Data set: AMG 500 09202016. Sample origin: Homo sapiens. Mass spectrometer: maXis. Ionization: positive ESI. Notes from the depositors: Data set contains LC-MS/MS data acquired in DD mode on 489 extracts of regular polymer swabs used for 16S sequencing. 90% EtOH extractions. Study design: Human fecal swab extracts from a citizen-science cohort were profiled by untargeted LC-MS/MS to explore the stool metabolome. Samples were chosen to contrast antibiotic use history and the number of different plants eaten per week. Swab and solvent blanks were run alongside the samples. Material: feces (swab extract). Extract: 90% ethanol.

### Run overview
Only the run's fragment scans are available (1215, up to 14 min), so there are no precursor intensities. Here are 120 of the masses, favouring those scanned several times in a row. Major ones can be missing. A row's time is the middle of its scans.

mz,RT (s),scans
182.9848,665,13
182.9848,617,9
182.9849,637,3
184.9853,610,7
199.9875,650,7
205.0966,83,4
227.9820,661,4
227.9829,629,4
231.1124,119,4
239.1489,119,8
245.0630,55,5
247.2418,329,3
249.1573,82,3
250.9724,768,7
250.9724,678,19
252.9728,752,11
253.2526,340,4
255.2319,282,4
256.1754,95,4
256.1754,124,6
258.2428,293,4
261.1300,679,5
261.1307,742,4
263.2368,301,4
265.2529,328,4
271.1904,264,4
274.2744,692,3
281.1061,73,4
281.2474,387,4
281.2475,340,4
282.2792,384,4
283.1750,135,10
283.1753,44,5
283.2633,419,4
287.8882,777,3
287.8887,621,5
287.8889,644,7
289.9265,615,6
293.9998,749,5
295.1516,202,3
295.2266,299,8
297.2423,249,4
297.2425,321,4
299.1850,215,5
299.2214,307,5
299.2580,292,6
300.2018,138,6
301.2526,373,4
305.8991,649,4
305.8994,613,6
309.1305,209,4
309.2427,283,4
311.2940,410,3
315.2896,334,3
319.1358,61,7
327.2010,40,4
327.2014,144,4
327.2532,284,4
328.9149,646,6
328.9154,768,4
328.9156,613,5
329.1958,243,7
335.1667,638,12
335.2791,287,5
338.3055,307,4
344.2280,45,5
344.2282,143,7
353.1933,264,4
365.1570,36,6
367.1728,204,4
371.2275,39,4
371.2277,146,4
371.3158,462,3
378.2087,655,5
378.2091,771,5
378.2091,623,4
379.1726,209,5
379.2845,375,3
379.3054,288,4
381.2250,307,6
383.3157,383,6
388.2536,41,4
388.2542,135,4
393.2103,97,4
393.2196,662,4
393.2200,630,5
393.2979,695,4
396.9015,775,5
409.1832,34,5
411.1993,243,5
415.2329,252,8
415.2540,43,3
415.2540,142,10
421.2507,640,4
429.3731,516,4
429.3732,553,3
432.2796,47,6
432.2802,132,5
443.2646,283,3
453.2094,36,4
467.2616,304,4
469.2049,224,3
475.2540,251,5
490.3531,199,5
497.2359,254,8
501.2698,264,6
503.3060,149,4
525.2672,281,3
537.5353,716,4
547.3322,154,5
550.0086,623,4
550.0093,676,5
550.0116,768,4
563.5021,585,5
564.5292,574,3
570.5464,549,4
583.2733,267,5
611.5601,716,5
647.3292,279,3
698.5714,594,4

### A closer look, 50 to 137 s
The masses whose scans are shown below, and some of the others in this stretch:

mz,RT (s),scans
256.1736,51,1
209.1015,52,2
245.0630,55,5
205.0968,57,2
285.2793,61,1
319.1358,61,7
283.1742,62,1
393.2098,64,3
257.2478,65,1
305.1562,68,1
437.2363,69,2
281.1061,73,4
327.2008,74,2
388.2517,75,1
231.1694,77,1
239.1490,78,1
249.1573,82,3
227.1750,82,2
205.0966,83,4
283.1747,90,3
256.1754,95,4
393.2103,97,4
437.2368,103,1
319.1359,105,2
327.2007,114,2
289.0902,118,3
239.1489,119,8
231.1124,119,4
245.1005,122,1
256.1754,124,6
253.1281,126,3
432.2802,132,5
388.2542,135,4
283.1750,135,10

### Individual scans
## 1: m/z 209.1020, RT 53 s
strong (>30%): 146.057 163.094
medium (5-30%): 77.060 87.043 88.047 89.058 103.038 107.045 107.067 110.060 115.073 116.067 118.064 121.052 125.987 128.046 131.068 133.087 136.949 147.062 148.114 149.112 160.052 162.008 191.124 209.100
Best ion formula, uncertain: C8H17O6+. Confidence 0.77.
Peak assignments: m/z 209.100 C8H17O6+ (precursor); m/z 103.038 C4H7O3+; m/z 87.043 C4H7O2+; m/z 77.060 C3H9O2+

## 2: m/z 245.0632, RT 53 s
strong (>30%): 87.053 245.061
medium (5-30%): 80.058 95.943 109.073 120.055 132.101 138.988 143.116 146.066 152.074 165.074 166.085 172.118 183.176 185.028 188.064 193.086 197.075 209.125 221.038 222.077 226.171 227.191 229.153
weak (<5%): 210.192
Fragments with one fitting formula: 120.055 C6H6N3+. Formula: undetermined. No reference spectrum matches.

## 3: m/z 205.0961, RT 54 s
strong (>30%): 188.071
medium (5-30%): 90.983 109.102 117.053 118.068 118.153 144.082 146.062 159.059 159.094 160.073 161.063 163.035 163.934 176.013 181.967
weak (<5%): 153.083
Ion formula C11H13N2O2+; adduct and structure open. This scan alone may not settle the call.

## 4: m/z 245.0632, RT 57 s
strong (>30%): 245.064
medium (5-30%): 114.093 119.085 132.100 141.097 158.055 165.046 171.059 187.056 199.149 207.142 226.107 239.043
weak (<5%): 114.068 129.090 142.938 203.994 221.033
Fragments with one fitting formula: 119.085 C9H11+. Formula: undetermined. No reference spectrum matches.

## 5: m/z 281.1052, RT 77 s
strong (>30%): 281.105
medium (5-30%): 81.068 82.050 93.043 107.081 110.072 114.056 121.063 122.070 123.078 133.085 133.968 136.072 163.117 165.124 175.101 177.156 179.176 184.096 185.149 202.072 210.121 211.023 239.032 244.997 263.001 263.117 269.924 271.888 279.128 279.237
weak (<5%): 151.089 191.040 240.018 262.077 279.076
Fragments with one fitting formula: 122.070 C6H8N3+. Formula: undetermined. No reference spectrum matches.

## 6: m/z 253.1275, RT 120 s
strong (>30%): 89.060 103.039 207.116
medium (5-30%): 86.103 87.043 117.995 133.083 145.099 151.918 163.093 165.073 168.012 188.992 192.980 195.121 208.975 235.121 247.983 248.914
Best ion formula, uncertain: C10H21O7+.

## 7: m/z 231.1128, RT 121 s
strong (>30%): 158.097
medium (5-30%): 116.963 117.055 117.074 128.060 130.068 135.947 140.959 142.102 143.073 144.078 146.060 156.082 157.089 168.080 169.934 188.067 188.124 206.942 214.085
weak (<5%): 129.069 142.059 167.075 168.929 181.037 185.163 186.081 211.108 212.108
Tentatively Tetrahydroharman-3-carboxylic acid, CC1NC(C(=O)O)Cc2c1[nH]c1ccccc21 or a related isomer (C13H14N2O2, [M+H]+). Confidence 0.56.
Peak assignments: m/z 214.085 C13H12NO2+ (loss of NH3); m/z 168.080 C12H10N+ (loss of CH5NO2); m/z 158.097 C11H12N+ (loss of C2H3NO2); m/z 146.060 C9H8NO+ (loss of C4H7NO); m/z 143.073 C10H9N+•; m/z 129.069 C10H9+
Chance of each structure for C13H14N2O2 [M+H]+: Tetrahydroharman-3-carboxylic acid, CC1NC(C(=O)O)Cc2c1[nH]c1ccccc21 (0.34); CC1NCC(C(=O)O)c2c1[nH]c1ccccc21 (0.04); not listed (0.62)

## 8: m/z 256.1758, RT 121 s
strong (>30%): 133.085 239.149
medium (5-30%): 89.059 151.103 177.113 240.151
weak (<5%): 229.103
Best ion formula, uncertain: C10H26NO6+. This scan alone may not settle the call.

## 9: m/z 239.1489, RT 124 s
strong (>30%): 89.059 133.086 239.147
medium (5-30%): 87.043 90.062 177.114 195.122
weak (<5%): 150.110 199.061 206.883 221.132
Tentatively pentaethylene glycol, OCCOCCOCCOCCOCCO or a related isomer (C10H22O6, [M+H]+). Confidence 0.57. Class: Organooxygen compounds.
Peak assignments: m/z 239.147 C10H23O6+ (precursor); m/z 195.122 C8H19O5+ (loss of C2H4O); m/z 133.086 C6H13O3+; m/z 89.059 C4H9O2+; m/z 87.043 C4H7O2+
Chance of each structure for C10H22O6 [M+H]+: pentaethylene glycol, OCCOCCOCCOCCOCCO (0.45); not listed (0.55)

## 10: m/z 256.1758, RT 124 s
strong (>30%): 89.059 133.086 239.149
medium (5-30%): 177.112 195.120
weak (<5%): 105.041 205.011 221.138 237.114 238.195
Comes out with scan 9, and together they fit one molecule, C10H22O6, as [M+H]+ there and [M+NH4]+ here. That would make the ion C10H26NO6+.
Peak assignments: m/z 221.138 C10H21O5+ (loss of H2O + NH3); m/z 177.112 C8H17O4+; m/z 133.086 C6H13O3+; m/z 89.059 C4H9O2+
Chance of each structure for C10H22O6 [M+NH4]+: pentaethylene glycol, OCCOCCOCCOCCOCCO (0.14); not listed (0.86)

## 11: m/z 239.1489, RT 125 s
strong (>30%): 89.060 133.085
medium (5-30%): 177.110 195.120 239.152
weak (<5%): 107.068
Tentatively pentaethylene glycol, OCCOCCOCCOCCOCCO or a related isomer (C10H22O6, [M+H]+). This scan alone may not settle the call. Confidence 0.53.
Peak assignments: m/z 177.110 C8H17O4+ (loss of C2H6O2); m/z 133.085 C6H13O3+; m/z 89.060 C4H9O2+
Chance of each structure for C10H22O6 [M+H]+: pentaethylene glycol, OCCOCCOCCOCCOCCO (0.40); not listed (0.60)

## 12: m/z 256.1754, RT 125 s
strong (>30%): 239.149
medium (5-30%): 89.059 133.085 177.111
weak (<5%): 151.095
Elutes with scan 9, and together they fit one molecule, C10H22O6, as [M+H]+ there and [M+NH4]+ here. The ion is then C10H26NO6+.

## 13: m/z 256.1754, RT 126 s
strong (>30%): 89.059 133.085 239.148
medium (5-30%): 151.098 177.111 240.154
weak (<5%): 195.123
Elutes with scan 9, and together they fit one molecule, C10H22O6, as [M+H]+ there and [M+NH4]+ here. [M+NH4]+ of C10H22O6, probably pentaethylene glycol, OCCOCCOCCOCCOCCO. Confidence 0.89. Class: Organooxygen compounds.
Peak assignments: m/z 239.148 C10H23O6+ (loss of NH3); m/z 177.111 C8H17O4+; m/z 133.085 C6H13O3+; m/z 89.059 C4H9O2+
Chance of each structure for C10H22O6 [M+NH4]+: pentaethylene glycol, OCCOCCOCCOCCOCCO (0.89); not listed (0.11)

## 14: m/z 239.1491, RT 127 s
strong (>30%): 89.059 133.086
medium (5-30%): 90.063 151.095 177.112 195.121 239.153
Elutes with scan 13, and the two masses fit one molecule, C10H22O6, as [M+NH4]+ there and [M+H]+ here. [M+H]+ of C10H22O6, probably pentaethylene glycol, OCCOCCOCCOCCOCCO. Confidence 0.89. Class: Organooxygen compounds.
Peak assignments: m/z 177.112 C8H17O4+ (loss of C2H6O2); m/z 151.095 C6H15O4+ (loss of C4H8O2); m/z 133.086 C6H13O3+; m/z 89.059 C4H9O2+
Chance of each structure for C10H22O6 [M+H]+: pentaethylene glycol, OCCOCCOCCOCCOCCO (0.89); not listed (0.11)

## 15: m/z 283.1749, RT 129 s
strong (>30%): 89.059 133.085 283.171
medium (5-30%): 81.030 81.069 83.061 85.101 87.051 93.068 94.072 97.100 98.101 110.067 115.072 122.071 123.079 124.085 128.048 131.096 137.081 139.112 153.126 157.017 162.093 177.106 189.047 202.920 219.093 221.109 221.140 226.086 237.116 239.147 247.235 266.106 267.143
Fragments with one fitting formula: 133.085 C6H13O3+, 89.059 C4H9O2+, 85.101 C6H13+, 83.061 C4H7N2+. Formula candidates: C12H27O7+, score 0.16. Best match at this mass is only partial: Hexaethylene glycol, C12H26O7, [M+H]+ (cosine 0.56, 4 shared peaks).

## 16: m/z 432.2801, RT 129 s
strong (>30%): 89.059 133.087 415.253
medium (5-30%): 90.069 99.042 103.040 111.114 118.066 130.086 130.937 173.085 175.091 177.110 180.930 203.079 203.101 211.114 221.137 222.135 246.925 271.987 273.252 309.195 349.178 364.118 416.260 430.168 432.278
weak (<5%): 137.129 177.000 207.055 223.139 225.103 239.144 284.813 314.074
Best ion formula, uncertain: C18H42NO10+. Confidence 0.80.
Peak assignments: m/z 432.278 C18H42NO10+ (precursor); m/z 415.253 C18H39O10+ (loss of NH3); m/z 221.137 C10H21O5+; m/z 133.087 C9H11N+•; m/z 130.086 C6H12NO2+; m/z 89.059 C4H9O2+

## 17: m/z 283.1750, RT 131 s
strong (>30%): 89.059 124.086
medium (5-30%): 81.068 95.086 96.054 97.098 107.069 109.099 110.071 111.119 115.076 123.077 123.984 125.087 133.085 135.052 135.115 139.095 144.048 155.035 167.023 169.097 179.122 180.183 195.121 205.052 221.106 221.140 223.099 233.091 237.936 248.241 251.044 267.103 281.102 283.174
Tentatively Hexaethylene glycol, OCCOCCOCCOCCOCCOCCO (C12H26O7, [M+H]+).

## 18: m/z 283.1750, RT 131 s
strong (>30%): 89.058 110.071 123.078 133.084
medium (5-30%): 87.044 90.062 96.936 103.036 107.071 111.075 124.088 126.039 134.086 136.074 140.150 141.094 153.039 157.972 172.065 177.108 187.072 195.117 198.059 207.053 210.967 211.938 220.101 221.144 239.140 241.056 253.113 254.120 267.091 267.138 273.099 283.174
Best ion formula, uncertain: C12H27O7+. Much of the strong signal is not assigned to this ion.

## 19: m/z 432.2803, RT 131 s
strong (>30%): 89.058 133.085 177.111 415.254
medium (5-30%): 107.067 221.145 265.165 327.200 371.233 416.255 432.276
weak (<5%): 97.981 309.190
Best ion formula, uncertain: C18H42NO10+. This scan alone may not settle the call. Confidence 0.78.
Peak assignments: m/z 432.276 C18H42NO10+ (precursor); m/z 327.200 C14H31O8+; m/z 177.111 C8H17O4+; m/z 133.085 C6H13O3+; m/z 89.058 C4H9O2+

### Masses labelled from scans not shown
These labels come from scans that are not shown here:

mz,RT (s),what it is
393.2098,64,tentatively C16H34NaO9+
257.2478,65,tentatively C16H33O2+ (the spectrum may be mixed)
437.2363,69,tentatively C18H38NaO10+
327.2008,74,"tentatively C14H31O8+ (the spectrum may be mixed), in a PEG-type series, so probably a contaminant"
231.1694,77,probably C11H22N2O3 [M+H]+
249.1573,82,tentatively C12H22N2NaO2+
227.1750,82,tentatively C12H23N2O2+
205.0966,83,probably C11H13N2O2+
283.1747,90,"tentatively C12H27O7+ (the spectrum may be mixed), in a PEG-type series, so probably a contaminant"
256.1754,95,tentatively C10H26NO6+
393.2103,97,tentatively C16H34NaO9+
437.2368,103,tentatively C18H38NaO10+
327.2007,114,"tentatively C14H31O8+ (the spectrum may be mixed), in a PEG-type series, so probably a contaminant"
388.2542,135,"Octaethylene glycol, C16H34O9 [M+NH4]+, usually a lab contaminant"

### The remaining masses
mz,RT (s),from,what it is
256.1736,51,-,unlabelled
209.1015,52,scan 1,tentatively C8H17O6+
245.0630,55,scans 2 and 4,unlabelled
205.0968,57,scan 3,probably C11H13N2O2+
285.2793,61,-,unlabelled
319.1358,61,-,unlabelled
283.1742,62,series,"probably an ethoxylated polymer, one of a series 44.026 Da apart in neutral mass"
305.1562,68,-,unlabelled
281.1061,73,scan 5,unlabelled
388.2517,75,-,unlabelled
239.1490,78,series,"probably an ethoxylated polymer, one of a series 44.026 Da apart in neutral mass"
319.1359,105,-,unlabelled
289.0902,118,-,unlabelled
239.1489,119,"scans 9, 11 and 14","likely pentaethylene glycol, C10H22O6 [M+H]+, usually a lab contaminant"
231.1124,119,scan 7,"tentatively Tetrahydroharman-3-carboxylic acid or an isomer, C13H14N2O2 [M+H]+"
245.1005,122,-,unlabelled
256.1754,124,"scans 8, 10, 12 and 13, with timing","probably [M+NH4]+ of the molecule that gives 239.1489 (likely pentaethylene glycol), usually a lab contaminant"
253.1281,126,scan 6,tentatively C10H21O7+
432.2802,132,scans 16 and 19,"tentatively C18H42NO10+, in a PEG-type series, so probably a contaminant"
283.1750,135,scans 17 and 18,"tentatively Hexaethylene glycol, C12H26O7 [M+H]+, usually a lab contaminant"

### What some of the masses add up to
- At 119 s, 2 masses probably come from one molecule, likely pentaethylene glycol (C10H22O6), usually a lab contaminant: 239.1489 [M+H]+ and 256.1754 [M+NH4]+.